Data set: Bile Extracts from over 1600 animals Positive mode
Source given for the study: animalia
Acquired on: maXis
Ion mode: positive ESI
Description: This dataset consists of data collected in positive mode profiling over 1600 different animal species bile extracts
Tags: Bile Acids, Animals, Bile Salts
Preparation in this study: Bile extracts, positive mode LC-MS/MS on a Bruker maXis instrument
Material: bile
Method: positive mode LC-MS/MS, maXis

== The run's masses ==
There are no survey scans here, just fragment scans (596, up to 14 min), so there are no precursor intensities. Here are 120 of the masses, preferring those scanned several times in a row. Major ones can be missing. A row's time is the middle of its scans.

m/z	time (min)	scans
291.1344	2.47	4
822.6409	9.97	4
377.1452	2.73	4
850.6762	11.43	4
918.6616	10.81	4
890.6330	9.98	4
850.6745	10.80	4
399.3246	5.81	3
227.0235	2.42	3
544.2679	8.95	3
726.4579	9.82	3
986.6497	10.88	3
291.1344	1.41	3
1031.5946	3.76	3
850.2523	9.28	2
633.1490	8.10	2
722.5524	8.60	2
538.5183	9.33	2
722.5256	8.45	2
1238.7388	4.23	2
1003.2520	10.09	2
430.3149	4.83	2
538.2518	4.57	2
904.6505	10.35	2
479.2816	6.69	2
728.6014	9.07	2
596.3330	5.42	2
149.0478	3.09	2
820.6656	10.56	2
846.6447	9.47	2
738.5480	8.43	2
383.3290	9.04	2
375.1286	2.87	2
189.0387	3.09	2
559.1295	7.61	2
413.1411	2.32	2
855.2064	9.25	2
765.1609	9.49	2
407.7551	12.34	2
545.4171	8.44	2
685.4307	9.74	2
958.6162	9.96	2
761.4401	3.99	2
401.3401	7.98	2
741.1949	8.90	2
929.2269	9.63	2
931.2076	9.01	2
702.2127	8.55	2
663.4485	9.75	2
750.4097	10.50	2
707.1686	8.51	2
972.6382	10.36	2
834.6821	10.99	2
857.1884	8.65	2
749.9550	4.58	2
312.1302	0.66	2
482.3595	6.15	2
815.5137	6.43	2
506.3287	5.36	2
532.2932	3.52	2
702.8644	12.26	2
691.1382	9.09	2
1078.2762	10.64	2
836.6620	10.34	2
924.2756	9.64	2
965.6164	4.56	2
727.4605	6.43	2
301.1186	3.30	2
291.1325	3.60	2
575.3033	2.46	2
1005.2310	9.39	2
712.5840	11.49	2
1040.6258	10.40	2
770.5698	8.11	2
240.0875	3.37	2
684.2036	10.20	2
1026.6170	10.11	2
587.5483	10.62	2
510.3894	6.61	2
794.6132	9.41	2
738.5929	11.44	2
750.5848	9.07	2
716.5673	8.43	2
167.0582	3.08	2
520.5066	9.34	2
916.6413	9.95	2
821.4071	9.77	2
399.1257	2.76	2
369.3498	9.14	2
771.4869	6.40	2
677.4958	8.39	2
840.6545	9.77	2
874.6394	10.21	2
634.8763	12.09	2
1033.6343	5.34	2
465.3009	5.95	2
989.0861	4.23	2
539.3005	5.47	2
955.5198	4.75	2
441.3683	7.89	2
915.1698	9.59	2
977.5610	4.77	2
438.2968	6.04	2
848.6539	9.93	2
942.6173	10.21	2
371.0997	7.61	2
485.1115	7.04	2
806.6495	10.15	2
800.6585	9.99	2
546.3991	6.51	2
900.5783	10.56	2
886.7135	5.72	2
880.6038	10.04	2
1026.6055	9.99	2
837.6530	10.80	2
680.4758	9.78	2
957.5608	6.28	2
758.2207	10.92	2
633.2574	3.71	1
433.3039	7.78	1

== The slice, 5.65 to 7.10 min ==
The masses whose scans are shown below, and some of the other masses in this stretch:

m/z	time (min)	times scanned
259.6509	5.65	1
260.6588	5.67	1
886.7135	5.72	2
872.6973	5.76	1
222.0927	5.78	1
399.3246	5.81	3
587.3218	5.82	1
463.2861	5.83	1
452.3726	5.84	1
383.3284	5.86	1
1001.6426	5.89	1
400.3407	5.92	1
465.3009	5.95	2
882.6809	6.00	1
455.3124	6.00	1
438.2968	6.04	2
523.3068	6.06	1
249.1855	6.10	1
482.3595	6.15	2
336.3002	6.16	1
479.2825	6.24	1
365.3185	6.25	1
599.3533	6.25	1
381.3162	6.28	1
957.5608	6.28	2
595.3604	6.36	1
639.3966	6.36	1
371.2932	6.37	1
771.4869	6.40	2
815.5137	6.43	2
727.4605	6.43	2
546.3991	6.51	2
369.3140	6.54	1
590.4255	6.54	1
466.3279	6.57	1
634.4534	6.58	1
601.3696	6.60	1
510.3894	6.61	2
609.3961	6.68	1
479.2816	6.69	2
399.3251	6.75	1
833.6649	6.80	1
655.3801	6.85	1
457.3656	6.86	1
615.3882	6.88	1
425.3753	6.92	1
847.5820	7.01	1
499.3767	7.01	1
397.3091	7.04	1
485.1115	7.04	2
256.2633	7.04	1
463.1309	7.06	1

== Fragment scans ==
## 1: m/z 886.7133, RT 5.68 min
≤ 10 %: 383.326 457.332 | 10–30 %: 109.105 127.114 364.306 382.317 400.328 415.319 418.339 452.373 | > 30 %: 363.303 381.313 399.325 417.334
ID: Ion formula C54H96NO8+; adduct and structure open. This ion alone may not settle the call.

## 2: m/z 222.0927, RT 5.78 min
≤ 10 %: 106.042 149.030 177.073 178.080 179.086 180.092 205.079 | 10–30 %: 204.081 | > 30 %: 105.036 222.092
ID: C15H12NO+; most likely C15H11NO as [M+H]+. No structure assigned.

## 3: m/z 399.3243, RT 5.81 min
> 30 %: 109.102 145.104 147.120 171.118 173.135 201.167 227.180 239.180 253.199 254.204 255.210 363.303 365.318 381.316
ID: Ion formula C27H43O2+; adduct and structure open. This scan alone may not settle the call.

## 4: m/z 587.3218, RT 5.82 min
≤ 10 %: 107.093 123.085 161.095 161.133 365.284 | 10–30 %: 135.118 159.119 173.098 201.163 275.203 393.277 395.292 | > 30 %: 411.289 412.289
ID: By mass alone: 161.133 C12H17+, 135.118 C10H15+. Formula: undetermined. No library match.

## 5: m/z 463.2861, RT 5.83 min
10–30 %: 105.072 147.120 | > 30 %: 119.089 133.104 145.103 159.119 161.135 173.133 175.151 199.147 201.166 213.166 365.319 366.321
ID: By mass alone: 173.133 C13H17+, 145.103 C11H13+. Formula: undetermined. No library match.

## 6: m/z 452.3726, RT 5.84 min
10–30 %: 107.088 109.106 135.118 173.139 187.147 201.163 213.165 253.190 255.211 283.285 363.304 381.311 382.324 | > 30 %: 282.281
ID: Best ion formula, uncertain: C27H50NO4+.

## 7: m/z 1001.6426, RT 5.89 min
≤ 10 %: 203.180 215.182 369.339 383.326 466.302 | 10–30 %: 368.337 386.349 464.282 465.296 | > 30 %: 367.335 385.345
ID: Best ion formula, uncertain: C54H97O12S2+. Likely class: Steroids and steroid derivatives.
Assigned peaks:
203.180 = C15H23+
367.335 = C27H43+

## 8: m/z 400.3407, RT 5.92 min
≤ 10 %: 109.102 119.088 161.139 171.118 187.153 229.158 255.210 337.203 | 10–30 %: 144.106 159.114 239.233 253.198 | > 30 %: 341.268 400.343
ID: Ion formula C23H46NO4+; adduct and structure open.

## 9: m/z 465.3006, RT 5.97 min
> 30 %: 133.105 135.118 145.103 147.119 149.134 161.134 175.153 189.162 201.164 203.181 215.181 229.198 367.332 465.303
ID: C27H45O4S+; most likely C27H48O6S as [M+H-2H2O]+. No structure assigned. Likely class: Steroids and steroid derivatives.
Chance of each structure for C27H48O6S [M+H-2H2O]+:
CC(C)C(CCC(C)C1CCC2C3C(O)CC4CC(O)CCC4(C)C3CCC12C)OS(=O)(=O)O, p=17%
CC(CCCC(C)C1CCC2C3C(O)CC4CC(O)CCC4(C)C3CCC12C)COS(=O)(=O)O (in silico), p=8%
something else, p=75%
Assigned peaks:
133.105 = C7H17S+
135.118 = C10H15+
149.134 = C11H17+
161.134 = C12H17+
175.153 = C10H23S+
201.164 = C15H21+
203.181 = C15H23+
215.181 = C16H23+
229.198 = C14H29S+
465.303 = precursor

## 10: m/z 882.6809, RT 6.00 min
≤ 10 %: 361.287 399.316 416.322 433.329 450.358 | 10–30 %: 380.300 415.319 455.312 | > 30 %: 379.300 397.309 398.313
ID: C54H92NO8+; most likely C27H44O4 as [2M+NH4]+. No structure assigned. Likely class: Steroids and steroid derivatives. This ion alone may not settle the call.
Assigned peaks:
379.300 = C27H39O+
380.300 = C19H42NO6+
397.309 = C27H41O2+
415.319 = C27H43O3+
450.358 = C27H48NO4+

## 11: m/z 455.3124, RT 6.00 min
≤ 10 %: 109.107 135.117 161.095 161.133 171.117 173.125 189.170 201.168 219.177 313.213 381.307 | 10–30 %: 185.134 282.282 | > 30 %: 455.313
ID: By mass alone: 161.133 C12H17+. Formula: undetermined. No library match.

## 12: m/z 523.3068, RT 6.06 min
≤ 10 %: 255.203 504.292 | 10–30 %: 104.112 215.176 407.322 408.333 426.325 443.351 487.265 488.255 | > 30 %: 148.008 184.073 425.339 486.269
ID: Neutral losses: SO3 to 443.351. Formula: undetermined. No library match.

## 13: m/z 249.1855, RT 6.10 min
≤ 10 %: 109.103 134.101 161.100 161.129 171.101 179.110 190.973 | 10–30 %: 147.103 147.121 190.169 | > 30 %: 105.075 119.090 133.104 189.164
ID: Ion formula C16H25O2+; adduct and structure open. Some main peaks are unassigned, so the spectrum may be mixed.

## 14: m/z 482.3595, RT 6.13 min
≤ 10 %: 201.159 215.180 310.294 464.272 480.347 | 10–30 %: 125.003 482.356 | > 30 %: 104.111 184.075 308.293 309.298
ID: Ion formula C24H53NO6P+; adduct and structure open. This scan alone may not settle the call.

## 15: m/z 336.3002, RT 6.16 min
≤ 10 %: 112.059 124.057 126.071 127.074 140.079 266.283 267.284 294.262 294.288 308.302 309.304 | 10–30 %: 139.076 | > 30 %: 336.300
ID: Best ion formula, uncertain: C20H38N3O+. This scan alone may not settle the call.

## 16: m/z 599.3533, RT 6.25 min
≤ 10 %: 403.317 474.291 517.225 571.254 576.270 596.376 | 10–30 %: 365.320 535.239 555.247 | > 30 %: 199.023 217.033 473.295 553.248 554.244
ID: Best ion formula, uncertain: C33H52NaO8+. Some main peaks are unassigned, so the spectrum may be mixed.

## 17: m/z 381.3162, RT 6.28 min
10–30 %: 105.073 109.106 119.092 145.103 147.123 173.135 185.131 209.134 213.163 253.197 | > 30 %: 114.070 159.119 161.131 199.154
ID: By mass alone: 147.123 C5H15N4O+, 145.103 C11H13+. Formula: undetermined. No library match.

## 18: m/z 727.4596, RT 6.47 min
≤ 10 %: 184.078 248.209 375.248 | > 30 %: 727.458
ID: Ion formula C37H68NaO12+; adduct and structure open. This ion alone may not settle the call.

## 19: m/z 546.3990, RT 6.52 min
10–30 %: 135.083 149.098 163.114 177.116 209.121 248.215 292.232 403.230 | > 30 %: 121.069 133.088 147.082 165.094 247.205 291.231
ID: Ion formula C29H56NO8+; adduct and structure open. This scan alone may not settle the call.
Assigned peaks:
147.082 = C10H11O+
177.116 = C11H15NO+•
209.121 = C15H15N+•
247.205 = C17H27O+
248.215 = C17H28O+•
291.231 = C19H31O2+

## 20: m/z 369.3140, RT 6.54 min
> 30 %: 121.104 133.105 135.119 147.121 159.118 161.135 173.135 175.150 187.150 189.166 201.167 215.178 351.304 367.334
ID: Ion formula C26H41O+; adduct and structure open. This scan alone may not settle the call. Some main peaks are unassigned, so the spectrum may be mixed.

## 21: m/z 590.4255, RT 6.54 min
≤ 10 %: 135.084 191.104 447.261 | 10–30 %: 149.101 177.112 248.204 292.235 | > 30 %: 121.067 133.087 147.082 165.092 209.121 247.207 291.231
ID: Ion formula C31H60NO9+; adduct and structure open.
Assigned peaks:
165.092 = C10H13O2+
209.121 = C15H15N+•
247.207 = C17H27O+
291.231 = C19H31O2+
447.261 = C22H39O9+

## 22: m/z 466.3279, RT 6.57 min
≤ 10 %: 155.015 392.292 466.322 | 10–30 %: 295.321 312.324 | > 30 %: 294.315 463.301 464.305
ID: Ion formula C23H49NO6P+; adduct and structure open. This scan alone may not settle the call.

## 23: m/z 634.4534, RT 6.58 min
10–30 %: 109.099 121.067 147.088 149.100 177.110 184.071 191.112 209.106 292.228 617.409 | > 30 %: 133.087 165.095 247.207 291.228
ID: Ion formula C33H64NO10+; adduct and structure open. This scan alone may not settle the call.

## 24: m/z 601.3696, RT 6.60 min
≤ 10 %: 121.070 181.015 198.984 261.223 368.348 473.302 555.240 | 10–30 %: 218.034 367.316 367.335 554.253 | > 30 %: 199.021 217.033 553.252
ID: Best ion formula, uncertain: C33H54NaO8+.
Assigned peaks:
199.021 = C6H8NaO6+
217.033 = C6H10NaO7+
261.223 = C18H29O+

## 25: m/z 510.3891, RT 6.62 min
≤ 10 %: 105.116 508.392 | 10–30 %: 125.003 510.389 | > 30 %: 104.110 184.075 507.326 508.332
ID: Ion formula C26H57NO6P+; adduct and structure open. This scan alone may not settle the call. Some main peaks are unassigned, so the spectrum may be mixed.

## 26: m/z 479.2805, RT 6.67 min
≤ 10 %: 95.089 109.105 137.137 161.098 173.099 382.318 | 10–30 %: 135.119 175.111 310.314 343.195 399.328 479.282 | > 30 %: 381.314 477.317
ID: Neutral losses: SO3 to 399.328. Formula: undetermined. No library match.

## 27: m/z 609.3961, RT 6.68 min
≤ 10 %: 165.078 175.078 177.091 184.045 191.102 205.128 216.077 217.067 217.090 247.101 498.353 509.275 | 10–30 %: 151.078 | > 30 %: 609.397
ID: Best ion formula, uncertain: C34H57O9+. This scan alone may not settle the call.

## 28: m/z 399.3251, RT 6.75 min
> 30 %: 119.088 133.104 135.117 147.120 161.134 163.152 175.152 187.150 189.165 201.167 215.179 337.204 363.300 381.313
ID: Ion formula C27H43O2+; adduct and structure open. This scan alone may not settle the call. Some main peaks are unassigned, so the spectrum may be mixed.

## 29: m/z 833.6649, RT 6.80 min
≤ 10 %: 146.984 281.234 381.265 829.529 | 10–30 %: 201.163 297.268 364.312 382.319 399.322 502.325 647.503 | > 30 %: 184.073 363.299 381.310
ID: Formula: undetermined. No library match.

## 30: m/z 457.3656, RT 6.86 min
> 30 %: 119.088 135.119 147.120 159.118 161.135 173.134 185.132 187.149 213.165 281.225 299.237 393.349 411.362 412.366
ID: Ion formula C30H49O3+; adduct and structure open.
Assigned peaks:
159.118 = C12H15+
173.134 = C13H17+
185.132 = C14H17+
187.149 = C14H19+
213.165 = C16H21+
299.237 = C21H31O+
411.362 = C29H47O+ (loss of CH2O2)

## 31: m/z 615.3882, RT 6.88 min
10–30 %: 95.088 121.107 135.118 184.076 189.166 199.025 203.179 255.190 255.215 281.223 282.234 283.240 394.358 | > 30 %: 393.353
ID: Ion formula C36H55O8+; adduct and structure open.
Assigned peaks:
135.118 = C10H15+
199.025 = C8H7O6+
203.179 = C15H23+
282.234 = C21H30+•
393.353 = C29H45+

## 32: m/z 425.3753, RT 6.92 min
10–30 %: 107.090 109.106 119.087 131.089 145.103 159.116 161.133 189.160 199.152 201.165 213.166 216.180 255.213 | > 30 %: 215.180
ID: Best ion formula, uncertain: C30H49O+. This scan alone may not settle the call. Some main peaks are unassigned, so the spectrum may be mixed.

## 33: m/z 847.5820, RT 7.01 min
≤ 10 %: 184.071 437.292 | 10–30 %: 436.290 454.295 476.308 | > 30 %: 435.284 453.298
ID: Ion formula C54H80NaO6+; adduct and structure open.

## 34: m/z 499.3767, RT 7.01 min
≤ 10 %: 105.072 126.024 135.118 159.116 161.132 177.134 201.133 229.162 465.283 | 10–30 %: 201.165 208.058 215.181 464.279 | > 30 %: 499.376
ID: By mass alone: 135.118 C10H15+. Formula: undetermined. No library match.

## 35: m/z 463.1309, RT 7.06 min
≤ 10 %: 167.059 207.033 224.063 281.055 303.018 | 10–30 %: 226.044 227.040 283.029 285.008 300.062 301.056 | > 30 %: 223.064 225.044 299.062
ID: Reads as siloxane background ion.

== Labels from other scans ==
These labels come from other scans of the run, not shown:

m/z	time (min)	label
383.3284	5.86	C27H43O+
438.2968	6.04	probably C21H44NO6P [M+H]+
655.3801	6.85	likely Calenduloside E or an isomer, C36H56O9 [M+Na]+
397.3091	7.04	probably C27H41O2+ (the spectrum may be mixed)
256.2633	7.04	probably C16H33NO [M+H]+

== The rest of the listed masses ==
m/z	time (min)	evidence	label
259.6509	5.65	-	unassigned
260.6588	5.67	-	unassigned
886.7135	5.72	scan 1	probably C54H96NO8+
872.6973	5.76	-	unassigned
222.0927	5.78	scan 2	probably C15H11NO [M+H]+
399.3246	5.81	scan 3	probably C27H43O2+
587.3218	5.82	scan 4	unassigned
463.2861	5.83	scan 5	unassigned
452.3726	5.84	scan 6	tentatively C27H50NO4+
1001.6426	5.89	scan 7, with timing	probably [2M+H]+ of the molecule that gives 465.3009 (C27H48O6S)
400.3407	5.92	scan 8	probably C23H46NO4+
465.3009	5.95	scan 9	probably C27H48O6S [M+H-2H2O]+
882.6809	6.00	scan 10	probably C27H44O4 [2M+NH4]+
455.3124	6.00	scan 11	unassigned
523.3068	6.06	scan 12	unassigned
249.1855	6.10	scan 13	probably C16H25O2+ (the spectrum may be mixed)
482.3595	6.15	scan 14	probably C24H53NO6P+
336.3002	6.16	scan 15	tentatively C20H38N3O+
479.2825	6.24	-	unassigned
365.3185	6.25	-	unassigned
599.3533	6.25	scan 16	tentatively C33H52NaO8+ (the spectrum may be mixed)
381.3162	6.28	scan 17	unassigned
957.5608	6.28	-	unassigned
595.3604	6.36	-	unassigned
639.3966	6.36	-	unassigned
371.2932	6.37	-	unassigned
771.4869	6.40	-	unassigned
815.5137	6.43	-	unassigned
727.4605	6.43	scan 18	probably C37H68NaO12+
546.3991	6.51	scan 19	probably C29H56NO8+
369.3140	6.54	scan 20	probably C26H41O+ (the spectrum may be mixed)
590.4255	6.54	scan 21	C31H60NO9+
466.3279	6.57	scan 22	probably C23H49NO6P+
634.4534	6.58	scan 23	probably C33H64NO10+
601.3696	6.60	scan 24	tentatively C33H54NaO8+
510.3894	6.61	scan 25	probably C26H57NO6P+ (the spectrum may be mixed)
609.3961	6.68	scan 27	tentatively C34H57O9+
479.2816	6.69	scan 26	unassigned
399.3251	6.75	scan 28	probably C27H43O2+ (the spectrum may be mixed)
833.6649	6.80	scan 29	unassigned
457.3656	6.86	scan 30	C30H49O3+
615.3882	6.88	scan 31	C36H55O8+
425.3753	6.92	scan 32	tentatively C30H49O+ (the spectrum may be mixed)
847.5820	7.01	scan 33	probably C54H80NaO6+
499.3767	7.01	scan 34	unassigned
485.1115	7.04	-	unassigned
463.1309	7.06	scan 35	probably a siloxane background ion

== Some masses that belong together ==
- At 5.95 min, 2 masses probably come from one molecule, C27H48O6S: 465.3009 [M+H-2H2O]+ and 1001.6426 [2M+H]+.